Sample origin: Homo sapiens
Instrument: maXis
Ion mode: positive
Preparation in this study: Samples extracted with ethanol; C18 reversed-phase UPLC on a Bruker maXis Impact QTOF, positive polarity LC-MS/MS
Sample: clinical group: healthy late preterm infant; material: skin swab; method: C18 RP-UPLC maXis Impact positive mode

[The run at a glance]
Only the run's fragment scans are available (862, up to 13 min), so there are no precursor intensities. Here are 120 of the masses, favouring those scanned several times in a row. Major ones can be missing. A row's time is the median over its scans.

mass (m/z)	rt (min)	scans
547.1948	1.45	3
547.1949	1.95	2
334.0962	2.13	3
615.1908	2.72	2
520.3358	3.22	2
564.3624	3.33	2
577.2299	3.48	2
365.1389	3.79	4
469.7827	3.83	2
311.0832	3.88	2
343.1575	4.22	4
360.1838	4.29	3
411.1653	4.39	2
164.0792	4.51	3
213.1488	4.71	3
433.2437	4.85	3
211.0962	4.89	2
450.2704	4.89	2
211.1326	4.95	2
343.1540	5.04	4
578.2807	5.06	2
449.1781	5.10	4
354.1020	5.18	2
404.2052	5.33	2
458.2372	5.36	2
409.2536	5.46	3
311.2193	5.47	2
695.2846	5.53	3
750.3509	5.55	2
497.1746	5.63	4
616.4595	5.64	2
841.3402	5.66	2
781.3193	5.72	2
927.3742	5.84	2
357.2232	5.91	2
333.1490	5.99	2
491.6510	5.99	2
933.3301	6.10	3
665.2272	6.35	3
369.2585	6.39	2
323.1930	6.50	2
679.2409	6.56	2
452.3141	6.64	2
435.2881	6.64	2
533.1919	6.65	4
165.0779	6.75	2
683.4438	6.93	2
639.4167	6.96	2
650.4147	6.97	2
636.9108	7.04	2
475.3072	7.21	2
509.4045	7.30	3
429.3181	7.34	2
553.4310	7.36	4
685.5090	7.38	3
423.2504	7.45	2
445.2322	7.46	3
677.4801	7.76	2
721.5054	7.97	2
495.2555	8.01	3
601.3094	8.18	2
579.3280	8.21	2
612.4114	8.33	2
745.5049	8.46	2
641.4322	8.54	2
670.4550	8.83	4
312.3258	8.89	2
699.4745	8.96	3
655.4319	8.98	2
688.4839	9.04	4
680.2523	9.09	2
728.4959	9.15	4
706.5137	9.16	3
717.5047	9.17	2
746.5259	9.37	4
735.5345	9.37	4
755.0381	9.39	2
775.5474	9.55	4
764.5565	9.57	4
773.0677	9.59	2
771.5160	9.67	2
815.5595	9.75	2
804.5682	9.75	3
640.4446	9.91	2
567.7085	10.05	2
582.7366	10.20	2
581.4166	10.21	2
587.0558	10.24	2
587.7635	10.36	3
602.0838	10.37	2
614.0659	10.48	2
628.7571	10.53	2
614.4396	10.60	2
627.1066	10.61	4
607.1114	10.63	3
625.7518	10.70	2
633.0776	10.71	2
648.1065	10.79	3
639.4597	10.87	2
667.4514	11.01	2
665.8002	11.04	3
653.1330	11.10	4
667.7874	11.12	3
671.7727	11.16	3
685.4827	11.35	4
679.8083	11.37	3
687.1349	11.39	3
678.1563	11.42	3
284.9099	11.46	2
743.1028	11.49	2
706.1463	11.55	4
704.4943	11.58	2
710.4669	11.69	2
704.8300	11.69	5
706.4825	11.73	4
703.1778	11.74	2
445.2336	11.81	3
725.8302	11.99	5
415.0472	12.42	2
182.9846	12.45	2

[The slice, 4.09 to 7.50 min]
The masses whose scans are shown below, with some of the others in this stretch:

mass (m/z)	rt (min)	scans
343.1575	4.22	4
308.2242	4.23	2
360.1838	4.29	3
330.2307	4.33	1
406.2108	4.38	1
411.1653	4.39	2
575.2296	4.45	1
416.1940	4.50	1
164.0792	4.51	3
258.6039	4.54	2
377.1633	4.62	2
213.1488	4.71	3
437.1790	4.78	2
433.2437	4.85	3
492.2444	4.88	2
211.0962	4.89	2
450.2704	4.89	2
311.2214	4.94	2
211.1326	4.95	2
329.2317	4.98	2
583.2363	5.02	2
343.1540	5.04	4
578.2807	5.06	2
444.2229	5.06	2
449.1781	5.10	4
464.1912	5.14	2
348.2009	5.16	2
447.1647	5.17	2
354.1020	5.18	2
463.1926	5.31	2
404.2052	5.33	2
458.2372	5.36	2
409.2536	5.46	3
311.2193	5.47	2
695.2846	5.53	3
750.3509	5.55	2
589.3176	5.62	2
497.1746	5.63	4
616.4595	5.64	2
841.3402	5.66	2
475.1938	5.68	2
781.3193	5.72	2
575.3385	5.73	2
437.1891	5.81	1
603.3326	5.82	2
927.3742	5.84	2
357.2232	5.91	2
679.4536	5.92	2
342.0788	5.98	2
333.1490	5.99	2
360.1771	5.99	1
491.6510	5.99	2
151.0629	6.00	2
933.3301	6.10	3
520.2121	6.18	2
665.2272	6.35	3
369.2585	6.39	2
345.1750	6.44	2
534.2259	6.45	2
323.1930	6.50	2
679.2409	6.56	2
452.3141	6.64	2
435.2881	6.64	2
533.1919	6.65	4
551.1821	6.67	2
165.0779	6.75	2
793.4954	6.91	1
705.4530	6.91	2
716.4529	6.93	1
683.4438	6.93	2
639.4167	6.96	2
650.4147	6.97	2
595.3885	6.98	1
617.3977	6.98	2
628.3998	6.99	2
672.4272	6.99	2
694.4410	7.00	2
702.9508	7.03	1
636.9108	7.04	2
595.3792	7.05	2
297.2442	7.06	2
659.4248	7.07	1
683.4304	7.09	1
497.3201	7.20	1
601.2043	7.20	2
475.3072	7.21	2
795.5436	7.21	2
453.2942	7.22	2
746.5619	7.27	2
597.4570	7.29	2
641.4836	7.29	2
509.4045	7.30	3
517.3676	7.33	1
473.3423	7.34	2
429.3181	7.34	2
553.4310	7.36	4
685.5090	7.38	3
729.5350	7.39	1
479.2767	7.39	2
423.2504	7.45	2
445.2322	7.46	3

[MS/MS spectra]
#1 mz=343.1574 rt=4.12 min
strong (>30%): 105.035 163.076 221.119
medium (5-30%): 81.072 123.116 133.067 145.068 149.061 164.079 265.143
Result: [M+H]+ of C20H22O5; probably Di(propylene glycol) dibenzoate, CC(COCC(C)OC(=O)c1ccccc1)OC(=O)c1ccccc1 or a near isomer. This scan alone may not settle the call. Confidence 0.71.
Candidates for C20H22O5 [M+H]+, with the chance of each:
Di(propylene glycol) dibenzoate, CC(COCC(C)OC(=O)c1ccccc1)OC(=O)c1ccccc1: 0.35
3-(3-benzoyloxypropoxy)propyl benzoate, O=C(OCCCOCCCOC(=O)c1ccccc1)c1ccccc1: 0.20
2-(2-benzoyloxypropoxy)propyl benzoate, CC(COC(=O)c1ccccc1)OCC(C)OC(=O)c1ccccc1: 0.10
2-(1-benzoyloxypropan-2-yloxy)propyl benzoate, CC(COC(=O)c1ccccc1)OC(C)COC(=O)c1ccccc1: 0.05
none of these: 0.30
Peak assignments:
81.072 = C6H9+
105.035 = C7H5O+
123.116 = C9H15+
133.067 = C9H9O+
149.061 = C9H9O2+
163.076 = C10H11O2+
221.119 = C13H17O3+

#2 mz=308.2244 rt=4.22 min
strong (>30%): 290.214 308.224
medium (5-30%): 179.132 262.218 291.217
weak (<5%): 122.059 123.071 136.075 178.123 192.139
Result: Ion C18H30NO3+, likely [M+H]+ of C18H29NO3; structure open. This scan alone may not settle the call. Confidence 0.85.
Peak assignments:
122.059 = C7H8NO+
136.075 = C8H10NO+
178.123 = C11H16NO+
192.139 = C12H18NO+
262.218 = C17H28NO+ (CH2O2 lost)
290.214 = C18H28NO2+ (H2O lost)
308.224 = precursor

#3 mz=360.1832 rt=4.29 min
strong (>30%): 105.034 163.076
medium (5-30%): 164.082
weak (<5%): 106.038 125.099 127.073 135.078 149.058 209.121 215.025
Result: Comes out with scan 1, and the two masses fit one molecule, C20H22O5, as [M+H]+ there and [M+NH4]+ here. [M+NH4]+ of C20H22O5; best candidate, uncertain: Di(propylene glycol) dibenzoate, CC(COCC(C)OC(=O)c1ccccc1)OC(=O)c1ccccc1. Confidence 0.62.
Candidates for C20H22O5 [M+NH4]+, with the chance of each:
Di(propylene glycol) dibenzoate, CC(COCC(C)OC(=O)c1ccccc1)OC(=O)c1ccccc1: 0.62
2-(2-benzoyloxypropoxy)propyl benzoate, CC(COC(=O)c1ccccc1)OCC(C)OC(=O)c1ccccc1: 0.14
2-(1-benzoyloxypropan-2-yloxy)propyl benzoate, CC(COC(=O)c1ccccc1)OC(C)COC(=O)c1ccccc1: 0.06
3-(3-benzoyloxypropoxy)propyl benzoate, O=C(OCCCOCCCOC(=O)c1ccccc1)c1ccccc1: 0.04
none of these: 0.14
Peak assignments:
105.034 = C7H5O+
163.076 = C10H11O2+

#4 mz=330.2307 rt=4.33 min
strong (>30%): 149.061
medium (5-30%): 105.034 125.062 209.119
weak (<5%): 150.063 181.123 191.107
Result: Ion C17H32NO5+, likely [M+NH4]+ of C17H28O5; structure open. This scan alone may not settle the call. Confidence 0.76.
Peak assignments:
105.034 = C7H5O+
149.061 = C9H9O2+
181.123 = C11H17O2+

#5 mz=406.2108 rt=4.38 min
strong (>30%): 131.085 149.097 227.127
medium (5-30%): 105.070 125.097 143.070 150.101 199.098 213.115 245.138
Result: Best ion formula, uncertain: C18H32NO9+. This scan alone may not settle the call. Confidence 0.70.
Peak assignments:
105.070 = C8H9+
125.097 = C8H13O+
131.085 = C10H11+
143.070 = C7H11O3+
149.097 = C10H13O+
199.098 = C10H15O4+
227.127 = C12H19O4+
245.138 = C12H21O5+

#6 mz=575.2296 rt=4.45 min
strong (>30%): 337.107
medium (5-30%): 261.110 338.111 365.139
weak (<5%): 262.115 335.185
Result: Best ion formula, uncertain: C31H36NaO9+. Confidence 0.60.

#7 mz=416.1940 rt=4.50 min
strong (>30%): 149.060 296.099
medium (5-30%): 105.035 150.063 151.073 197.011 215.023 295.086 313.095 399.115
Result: Best ion formula, uncertain: C19H30NO9+. Confidence 0.73.
Peak assignments:
105.035 = C7H5O+
149.060 = C9H9O2+
296.099 = C10H18NO9+

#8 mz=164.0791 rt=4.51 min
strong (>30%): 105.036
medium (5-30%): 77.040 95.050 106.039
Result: The ion is C10H11O2+. The selected precursor is its M+1 isotope peak.

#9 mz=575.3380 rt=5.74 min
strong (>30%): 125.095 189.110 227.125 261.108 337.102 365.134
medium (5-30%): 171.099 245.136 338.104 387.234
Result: Best ion formula, uncertain: C29H51O11+. Much of the strong signal is not assigned to this ion.

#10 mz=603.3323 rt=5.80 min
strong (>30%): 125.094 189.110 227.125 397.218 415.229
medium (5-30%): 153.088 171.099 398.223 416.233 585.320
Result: Best ion formula, uncertain: C30H51O12+. Another ion of the same compound would help confirm this. Much of the strong signal is not assigned to this ion.

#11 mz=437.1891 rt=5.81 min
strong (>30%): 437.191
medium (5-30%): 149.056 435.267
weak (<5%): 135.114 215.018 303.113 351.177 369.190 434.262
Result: Best ion formula, uncertain: C24H30NaO6+. This scan alone may not settle the call.

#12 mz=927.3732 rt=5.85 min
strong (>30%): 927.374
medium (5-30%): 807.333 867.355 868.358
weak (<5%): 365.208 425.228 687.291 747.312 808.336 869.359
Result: Mass differences fit C2H4O2 to 867.355, C6H12O6 to 747.312. No confident formula. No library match.

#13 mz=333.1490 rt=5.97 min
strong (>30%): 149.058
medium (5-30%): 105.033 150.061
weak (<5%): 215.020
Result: [M+NH4]+ of C18H18O5; best candidate, uncertain: Diethylene glycol dibenzoate, O=C(OCCOCCOC(=O)c1ccccc1)c1ccccc1. The selected precursor is its M+1 isotope peak. Confidence 0.57.

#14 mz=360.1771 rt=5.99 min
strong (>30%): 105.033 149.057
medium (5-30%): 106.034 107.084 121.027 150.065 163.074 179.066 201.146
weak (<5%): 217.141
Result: The ion is C20H26NO5+. This scan alone may not settle the call. Much of the strong signal is not assigned to this ion.

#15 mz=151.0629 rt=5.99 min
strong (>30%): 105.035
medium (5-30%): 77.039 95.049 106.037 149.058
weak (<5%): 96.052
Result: The ion is C6H7N4O+. This scan alone may not settle the call. Much of the strong signal is not assigned to this ion.

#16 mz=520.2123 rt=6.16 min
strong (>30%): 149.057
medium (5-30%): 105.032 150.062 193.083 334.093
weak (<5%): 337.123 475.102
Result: Best ion formula, uncertain: C26H34NO10+. This scan alone may not settle the call. Much of the strong signal is not assigned to this ion.

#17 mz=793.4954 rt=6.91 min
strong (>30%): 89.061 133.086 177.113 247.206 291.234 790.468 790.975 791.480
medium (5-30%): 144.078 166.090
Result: By mass alone: 89.061 C4H9O2+. Often a marker: 89.061 (polyethylene glycol unit); isomers are possible. No confident formula. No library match.

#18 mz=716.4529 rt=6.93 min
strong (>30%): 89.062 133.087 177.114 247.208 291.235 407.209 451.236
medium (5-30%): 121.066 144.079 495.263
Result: By mass alone: 89.062 C4H9O2+. Often a marker: 89.062 (polyethylene glycol unit); isomers are possible. No confident formula. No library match.

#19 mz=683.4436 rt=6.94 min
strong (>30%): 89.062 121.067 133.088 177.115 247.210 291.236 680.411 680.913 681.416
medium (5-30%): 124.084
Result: Best ion formula, uncertain: C35H64NaO11+. This scan alone may not settle the call.

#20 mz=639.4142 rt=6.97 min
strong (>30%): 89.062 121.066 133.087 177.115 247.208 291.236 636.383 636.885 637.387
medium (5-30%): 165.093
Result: Best ion formula, uncertain: C33H60NaO10+. This scan alone may not settle the call.

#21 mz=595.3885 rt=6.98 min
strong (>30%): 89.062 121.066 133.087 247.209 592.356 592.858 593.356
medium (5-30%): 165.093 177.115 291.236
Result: Best ion formula, uncertain: C31H56NaO9+. This scan alone may not settle the call.

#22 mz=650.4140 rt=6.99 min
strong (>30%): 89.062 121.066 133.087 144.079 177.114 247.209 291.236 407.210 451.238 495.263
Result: By mass alone: 89.062 C4H9O2+. Often a marker: 89.062 (polyethylene glycol unit); isomers are possible. No confident formula. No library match.

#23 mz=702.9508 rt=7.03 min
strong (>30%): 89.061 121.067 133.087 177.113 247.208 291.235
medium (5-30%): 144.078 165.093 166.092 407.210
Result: By mass alone: 89.061 C4H9O2+. Often a marker: 89.061 (polyethylene glycol unit); isomers are possible. No confident formula. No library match.

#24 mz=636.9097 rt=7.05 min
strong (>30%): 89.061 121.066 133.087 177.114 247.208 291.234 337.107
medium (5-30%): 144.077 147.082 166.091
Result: By mass alone: 89.061 C4H9O2+. Often a marker: 89.061 (polyethylene glycol unit); isomers are possible. No confident formula. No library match.

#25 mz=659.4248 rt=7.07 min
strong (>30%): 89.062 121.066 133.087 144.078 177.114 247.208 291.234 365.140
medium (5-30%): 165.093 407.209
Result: By mass alone: 89.062 C4H9O2+. Often a marker: 89.062 (polyethylene glycol unit); isomers are possible. No confident formula. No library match.

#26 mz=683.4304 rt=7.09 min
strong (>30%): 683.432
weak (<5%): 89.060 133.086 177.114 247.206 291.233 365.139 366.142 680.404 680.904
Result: [M+Na]+ of C35H64O11; best candidate, uncertain: CCCCCCCCCc1ccc(OCCOCCOCCOCCOCCOCCOCCOCCOCCOCCO)cc1. This scan alone may not settle the call. Confidence 0.53.
Candidates for C35H64O11 [M+Na]+, with the chance of each:
CCCCCCCCCc1ccc(OCCOCCOCCOCCOCCOCCOCCOCCOCCOCCO)cc1: 0.53
none of these: 0.47
Peak assignments:
89.060 = C4H9O2+
133.086 = C6H13O3+
177.114 = C8H17O4+
291.233 = C19H31O2+
683.432 = precursor

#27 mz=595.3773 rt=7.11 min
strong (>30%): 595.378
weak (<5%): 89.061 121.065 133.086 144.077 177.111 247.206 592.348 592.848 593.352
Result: Best ion formula, uncertain: C31H56NaO9+. Another ion of the same compound would help confirm this. Confidence 0.69.
Peak assignments:
121.065 = C8H9O+
595.378 = precursor

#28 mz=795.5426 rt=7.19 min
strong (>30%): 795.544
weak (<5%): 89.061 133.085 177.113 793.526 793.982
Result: Ion C39H80NaO14+, likely [M+Na]+ of C39H80O14; structure open. Another ion of the same compound would help confirm this. Confidence 0.76.
Peak assignments:
89.061 = C4H9O2+
133.085 = C6H13O3+
177.113 = C8H17O4+
795.544 = precursor

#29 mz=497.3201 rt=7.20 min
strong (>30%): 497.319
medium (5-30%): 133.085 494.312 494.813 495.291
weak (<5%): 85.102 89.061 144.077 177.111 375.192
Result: By mass alone: 89.061 C4H9O2+, 85.102 C6H13+. Often a marker: 89.061 (polyethylene glycol unit); isomers are possible. No confident formula. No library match.

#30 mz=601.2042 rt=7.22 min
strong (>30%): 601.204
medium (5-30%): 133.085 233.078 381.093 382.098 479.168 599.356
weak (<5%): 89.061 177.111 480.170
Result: By mass alone: 89.061 C4H9O2+. No confident formula. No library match.

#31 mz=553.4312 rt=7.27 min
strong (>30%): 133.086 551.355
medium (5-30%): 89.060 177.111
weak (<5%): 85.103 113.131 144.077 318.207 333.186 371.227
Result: Ion C29H61O9+, likely [M+H]+ of C29H60O9; structure open.

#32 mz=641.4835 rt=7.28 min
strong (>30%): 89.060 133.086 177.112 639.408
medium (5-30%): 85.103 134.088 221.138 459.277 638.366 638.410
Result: Ion C33H69O11+, likely [M+H]+ of C33H68O11; structure open. This scan alone may not settle the call. Confidence 0.88.
Candidates for C33H68O11 [M+H]+, with the chance of each:
C13-Alcohol-10-ethoxylate, CCCCCCCCCCCCCOCCOCCOCCOCCOCCOCCOCCOCCOCCOCCO: 0.27
none of these: 0.73
Peak assignments:
85.103 = C6H13+
89.060 = C4H9O2+
133.086 = C6H13O3+
177.112 = C8H17O4+
221.138 = C10H21O5+
459.277 = C20H43O11+

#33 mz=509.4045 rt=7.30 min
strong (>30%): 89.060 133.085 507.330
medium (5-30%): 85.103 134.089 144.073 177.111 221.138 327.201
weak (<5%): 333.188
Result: Best ion formula, uncertain: C27H57O8+. Confidence 0.52.
Candidates for C27H56O8 [M+H]+, with the chance of each:
CCCCCCCCCCCCCOCCOCCOCCOCCOCCOCCOCCO: 0.21
CC(C)CCCCCCCCCCOCCOCCOCCOCCOCCOCCOCCO: 0.04
none of these: 0.75
Peak assignments:
85.103 = C6H13+
327.201 = C14H31O8+

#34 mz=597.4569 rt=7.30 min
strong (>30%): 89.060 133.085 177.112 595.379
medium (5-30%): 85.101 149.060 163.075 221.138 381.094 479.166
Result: Ion C31H65O10+, likely [M+H]+ of C31H64O10; structure open. This scan alone may not settle the call. Confidence 0.91.
Candidates for C31H64O10 [M+H]+, with the chance of each:
CCCCCCCCCCCCCOCCOCCOCCOCCOCCOCCOCCOCCOCCO: 0.23
CC(C)CCCCCCCCCCOCCOCCOCCOCCOCCOCCOCCOCCOCCO: 0.04
CCCCCCCCCCC(C)COCCOCCOCCOCCOCCOCCOCCOCCOCCO: 0.03
none of these: 0.70
Peak assignments:
85.101 = C6H13+
89.060 = C4H9O2+
133.085 = C6H13O3+
149.060 = C9H9O2+
163.075 = C10H11O2+
177.112 = C8H17O4+
221.138 = C10H21O5+

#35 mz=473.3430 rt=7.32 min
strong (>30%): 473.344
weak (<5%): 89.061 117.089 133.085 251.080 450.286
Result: Ion C24H50NaO7+, likely [M+Na]+ of C24H50O7; structure open. This scan alone may not settle the call. Confidence 0.77.
Candidates for C24H50O7 [M+Na]+, with the chance of each:
Hexaethylene glycol monododecyl ether, CCCCCCCCCCCCOCCOCCOCCOCCOCCOCCO: 0.33
none of these: 0.67

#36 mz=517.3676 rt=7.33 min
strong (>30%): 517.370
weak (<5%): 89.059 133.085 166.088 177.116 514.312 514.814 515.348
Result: Best ion formula, uncertain: C26H54NaO8+. Another ion of the same compound would help confirm this.

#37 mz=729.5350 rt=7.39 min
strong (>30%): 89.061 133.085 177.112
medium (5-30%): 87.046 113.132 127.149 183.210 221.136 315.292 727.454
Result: Tentatively CCCCCCCCCCCCCOCCOCCOCCOCCOCCOCCOCCOCCOCCOCCOCCOCCO or a related isomer (C37H76O13, [M+H]+). Confidence 0.51. Likely class: Organooxygen compounds.
Candidates for C37H76O13 [M+H]+, with the chance of each:
CCCCCCCCCCCCCOCCOCCOCCOCCOCCOCCOCCOCCOCCOCCOCCOCCO: 0.36
CC(C)CCCCCCCCCCOCCOCCOCCOCCOCCOCCOCCOCCOCCOCCOCCOCCO: 0.06
CCCCCCC(CCCCC)COCCOCCOCCOCCOCCOCCOCCOCCOCCOCCOCCOCCO: 0.05
CCCCCCCC(CCCCC)OCCOCCOCCOCCOCCOCCOCCOCCOCCOCCOCCOCCO: 0.04
none of these: 0.49
Peak assignments:
87.046 = C4H7O2+
89.061 = C4H9O2+
113.132 = C8H17+
127.149 = C9H19+
133.085 = C6H13O3+
177.112 = C8H17O4+
183.210 = C13H27+
221.136 = C10H21O5+
315.292 = C19H39O3+

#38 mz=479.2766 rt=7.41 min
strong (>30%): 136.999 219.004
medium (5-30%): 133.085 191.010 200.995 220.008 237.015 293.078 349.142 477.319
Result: Candidate ion formulas, none certain: C23H44O8P+ 0.30. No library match.

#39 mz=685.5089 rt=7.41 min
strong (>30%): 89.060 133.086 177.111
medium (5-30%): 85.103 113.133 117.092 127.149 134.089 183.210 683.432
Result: Ion C35H73O12+, likely [M+H]+ of C35H72O12; structure open. Confidence 0.89. Likely class: Organooxygen compounds.
Candidates for C35H72O12 [M+H]+, with the chance of each:
CCCCCCCCCCCCCOCCOCCOCCOCCOCCOCCOCCOCCOCCOCCOCCO: 0.42
CC(C)CCCCCCCCCCOCCOCCOCCOCCOCCOCCOCCOCCOCCOCCOCCO: 0.05
none of these: 0.53
Peak assignments:
85.103 = C6H13+
89.060 = C4H9O2+
113.133 = C8H17+
117.092 = C6H13O2+
127.149 = C9H19+
133.086 = C6H13O3+
177.111 = C8H17O4+
183.210 = C13H27+

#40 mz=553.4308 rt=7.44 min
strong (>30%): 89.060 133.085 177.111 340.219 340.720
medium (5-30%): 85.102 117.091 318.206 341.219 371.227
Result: Ion C29H61O9+, likely [M+H]+ of C29H60O9; structure open. Confidence 0.90. Likely class: Organooxygen compounds.
Candidates for C29H60O9 [M+H]+, with the chance of each:
CCCCCCCCCCCCCOCCOCCOCCOCCOCCOCCOCCOCCO: 0.22
CC(C)CCCCCCCCCCOCCOCCOCCOCCOCCOCCOCCOCCO: 0.03
none of these: 0.75
Peak assignments:
85.102 = C6H13+
89.060 = C4H9O2+
117.091 = C6H13O2+
133.085 = C6H13O3+
177.111 = C8H17O4+
341.219 = C15H33O8+
371.227 = C16H35O9+

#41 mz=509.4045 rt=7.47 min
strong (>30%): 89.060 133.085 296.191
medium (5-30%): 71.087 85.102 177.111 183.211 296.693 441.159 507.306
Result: Ion C27H57O8+, likely [M+H]+ of C27H56O8; structure open. Confidence 0.91.
Candidates for C27H56O8 [M+H]+, with the chance of each:
CCCCCCCCCCCCCOCCOCCOCCOCCOCCOCCOCCO: 0.14
CC(C)CCCCCCCCCCOCCOCCOCCOCCOCCOCCOCCO: 0.08
none of these: 0.78
Peak assignments:
71.087 = C5H11+
85.102 = C6H13+
183.211 = C13H27+

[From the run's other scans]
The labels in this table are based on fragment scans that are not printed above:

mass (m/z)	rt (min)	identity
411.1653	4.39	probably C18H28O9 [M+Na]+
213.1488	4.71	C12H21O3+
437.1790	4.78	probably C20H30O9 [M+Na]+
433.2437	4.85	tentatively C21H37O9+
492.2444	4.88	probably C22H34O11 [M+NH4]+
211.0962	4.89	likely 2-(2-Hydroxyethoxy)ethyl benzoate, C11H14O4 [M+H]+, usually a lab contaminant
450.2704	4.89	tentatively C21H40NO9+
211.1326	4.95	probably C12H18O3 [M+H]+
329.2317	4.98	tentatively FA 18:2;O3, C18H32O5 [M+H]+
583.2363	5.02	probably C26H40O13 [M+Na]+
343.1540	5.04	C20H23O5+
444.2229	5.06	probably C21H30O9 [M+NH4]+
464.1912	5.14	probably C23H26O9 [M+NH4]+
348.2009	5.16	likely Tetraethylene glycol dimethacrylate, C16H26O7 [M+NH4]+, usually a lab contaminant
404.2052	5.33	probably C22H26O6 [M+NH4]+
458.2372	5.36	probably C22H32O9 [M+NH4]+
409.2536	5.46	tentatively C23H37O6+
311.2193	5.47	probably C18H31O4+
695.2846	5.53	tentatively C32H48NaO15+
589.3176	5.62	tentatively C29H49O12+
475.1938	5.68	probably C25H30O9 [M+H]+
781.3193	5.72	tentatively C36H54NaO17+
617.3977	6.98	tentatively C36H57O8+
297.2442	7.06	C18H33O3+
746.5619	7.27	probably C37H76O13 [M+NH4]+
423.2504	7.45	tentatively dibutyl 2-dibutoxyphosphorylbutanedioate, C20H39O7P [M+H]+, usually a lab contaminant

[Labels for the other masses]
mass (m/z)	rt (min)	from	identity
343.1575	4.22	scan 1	likely Di(propylene glycol) dibenzoate or an isomer, C20H22O5 [M+H]+, usually a lab contaminant
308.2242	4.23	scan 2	probably C18H29NO3 [M+H]+
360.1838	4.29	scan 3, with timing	probably [M+NH4]+ of the molecule that gives 343.1575 (likely Di(propylene glycol) dibenzoate or an isomer), usually a lab contaminant
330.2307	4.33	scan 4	probably C17H28O5 [M+NH4]+
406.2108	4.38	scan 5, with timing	probably [M+NH4]+ of the molecule that gives 411.1653 (C18H28O9)
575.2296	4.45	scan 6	tentatively C31H36NaO9+
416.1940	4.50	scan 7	tentatively C19H30NO9+
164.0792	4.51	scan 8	perhaps an isotope peak of C10H11O2+
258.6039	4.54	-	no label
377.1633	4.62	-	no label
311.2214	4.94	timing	probably [M+H-H2O]+ of the molecule that gives 329.2317 (tentatively FA 18:2;O3)
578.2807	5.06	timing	probably [M+NH4]+ of the molecule that gives 583.2363 (C26H40O13)
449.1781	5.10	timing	probably [M+Na]+ of the molecule that gives 444.2229 (C21H30O9)
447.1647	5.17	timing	probably [M+H]+ of the molecule that gives 464.1912 (C23H26O9)
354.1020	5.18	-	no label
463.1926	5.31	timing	probably [M+Na]+ of the molecule that gives 458.2372 (C22H32O9)
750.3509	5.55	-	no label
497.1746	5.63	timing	probably [M+Na]+ of the molecule that gives 475.1938 (C25H30O9)
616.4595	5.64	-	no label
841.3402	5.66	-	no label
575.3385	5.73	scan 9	tentatively C29H51O11+ (the spectrum may be mixed)
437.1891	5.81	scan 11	tentatively C24H30NaO6+
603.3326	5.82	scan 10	tentatively C30H51O12+ (the spectrum may be mixed)
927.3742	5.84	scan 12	no label
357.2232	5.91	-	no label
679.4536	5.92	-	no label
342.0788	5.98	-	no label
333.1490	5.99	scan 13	perhaps an isotope peak of C18H22NO5+
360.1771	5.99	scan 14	probably C20H26NO5+ (the spectrum may be mixed)
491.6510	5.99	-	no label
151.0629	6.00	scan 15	probably C6H7N4O+ (the spectrum may be mixed)
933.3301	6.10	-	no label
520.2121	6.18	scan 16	tentatively C26H34NO10+ (the spectrum may be mixed)
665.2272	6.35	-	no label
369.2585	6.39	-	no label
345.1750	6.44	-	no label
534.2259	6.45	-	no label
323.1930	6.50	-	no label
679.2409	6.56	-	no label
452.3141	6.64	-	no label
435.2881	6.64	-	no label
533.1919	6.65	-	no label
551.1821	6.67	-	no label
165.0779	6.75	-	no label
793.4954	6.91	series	likely a PEG-type polymer or detergent, one of a series 44.026 Da apart in neutral mass
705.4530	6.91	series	likely a PEG-type polymer or detergent, one of a series 44.026 Da apart in neutral mass
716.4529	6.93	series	likely a PEG-type polymer or detergent, one of a series 44.026 Da apart in neutral mass
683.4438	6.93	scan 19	tentatively C35H64NaO11+, in a PEG-type series, so probably a contaminant
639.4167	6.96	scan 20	tentatively C33H60NaO10+, in a PEG-type series, so probably a contaminant
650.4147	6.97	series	likely a PEG-type polymer or detergent, one of a series 44.026 Da apart in neutral mass
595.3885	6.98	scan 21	tentatively C31H56NaO9+, in a PEG-type series, so probably a contaminant
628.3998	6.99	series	likely a PEG-type polymer or detergent, one of a series 44.026 Da apart in neutral mass
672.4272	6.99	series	likely a PEG-type polymer or detergent, one of a series 44.026 Da apart in neutral mass
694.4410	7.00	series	likely a PEG-type polymer or detergent, one of a series 44.026 Da apart in neutral mass
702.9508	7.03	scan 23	no label
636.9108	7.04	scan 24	no label
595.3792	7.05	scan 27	tentatively C31H56NaO9+
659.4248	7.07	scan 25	no label
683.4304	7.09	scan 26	tentatively CCCCCCCCCc1ccc(OCCOCCOCCOCCOCCOCCOCCOCCOCCOCCO)cc1, C35H64O11 [M+Na]+, usually a lab contaminant
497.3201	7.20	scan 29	no label
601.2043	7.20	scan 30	no label
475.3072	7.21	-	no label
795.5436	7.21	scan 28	probably C39H80O14 [M+Na]+
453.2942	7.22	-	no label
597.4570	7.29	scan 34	probably C31H64O10 [M+H]+, in a PEG-type series, so probably a contaminant
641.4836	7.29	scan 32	probably C33H68O11 [M+H]+, in a PEG-type series, so probably a contaminant
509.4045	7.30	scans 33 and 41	probably C27H56O8 [M+H]+, in a PEG-type series, so probably a contaminant
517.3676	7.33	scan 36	tentatively C26H54NaO8+
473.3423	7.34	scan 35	probably C24H50O7 [M+Na]+
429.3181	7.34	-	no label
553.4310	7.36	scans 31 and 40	probably C29H60O9 [M+H]+, in a PEG-type series, so probably a contaminant
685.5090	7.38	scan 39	probably C35H72O12 [M+H]+, in a PEG-type series, so probably a contaminant
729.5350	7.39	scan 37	tentatively CCCCCCCCCCCCCOCCOCCOCCOCCOCCOCCOCCOCCOCCOCCOCCOCCO or an isomer, C37H76O13 [M+H]+, usually a lab contaminant
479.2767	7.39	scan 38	no label
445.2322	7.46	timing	probably [M+Na]+ of the molecule that gives 423.2504 (tentatively dibutyl 2-dibutoxyphosphorylbutanedioate), usually a lab contaminant

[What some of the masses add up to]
- At 4.22 min, 2 masses probably come from one molecule, likely Di(propylene glycol) dibenzoate or an isomer (C20H22O5), usually a lab contaminant: 343.1575 [M+H]+ and 360.1838 [M+NH4]+.
- At 4.39 min, 2 masses probably come from one molecule, C18H28O9: 411.1653 [M+Na]+ and 406.2108 [M+NH4]+.
- At 4.98 min, 2 masses probably come from one molecule, tentatively FA 18:2;O3 (C18H32O5): 329.2317 [M+H]+ and 311.2214 [M+H-H2O]+.
- At 5.02 min, 2 masses probably come from one molecule, C26H40O13: 583.2363 [M+Na]+ and 578.2807 [M+NH4]+.
- At 5.06 min, 2 masses probably come from one molecule, C21H30O9: 444.2229 [M+NH4]+ and 449.1781 [M+Na]+.
- At 5.14 min, 2 masses probably come from one molecule, C23H26O9: 464.1912 [M+NH4]+ and 447.1647 [M+H]+.
- At 5.36 min, 2 masses probably come from one molecule, C22H32O9: 458.2372 [M+NH4]+ and 463.1926 [M+Na]+.
- At 5.68 min, 2 masses probably come from one molecule, C25H30O9: 475.1938 [M+H]+ and 497.1746 [M+Na]+.
- At 7.45 min, 2 masses probably come from one molecule, tentatively dibutyl 2-dibutoxyphosphorylbutanedioate (C20H39O7P), usually a lab contaminant: 423.2504 [M+H]+ and 445.2322 [M+Na]+.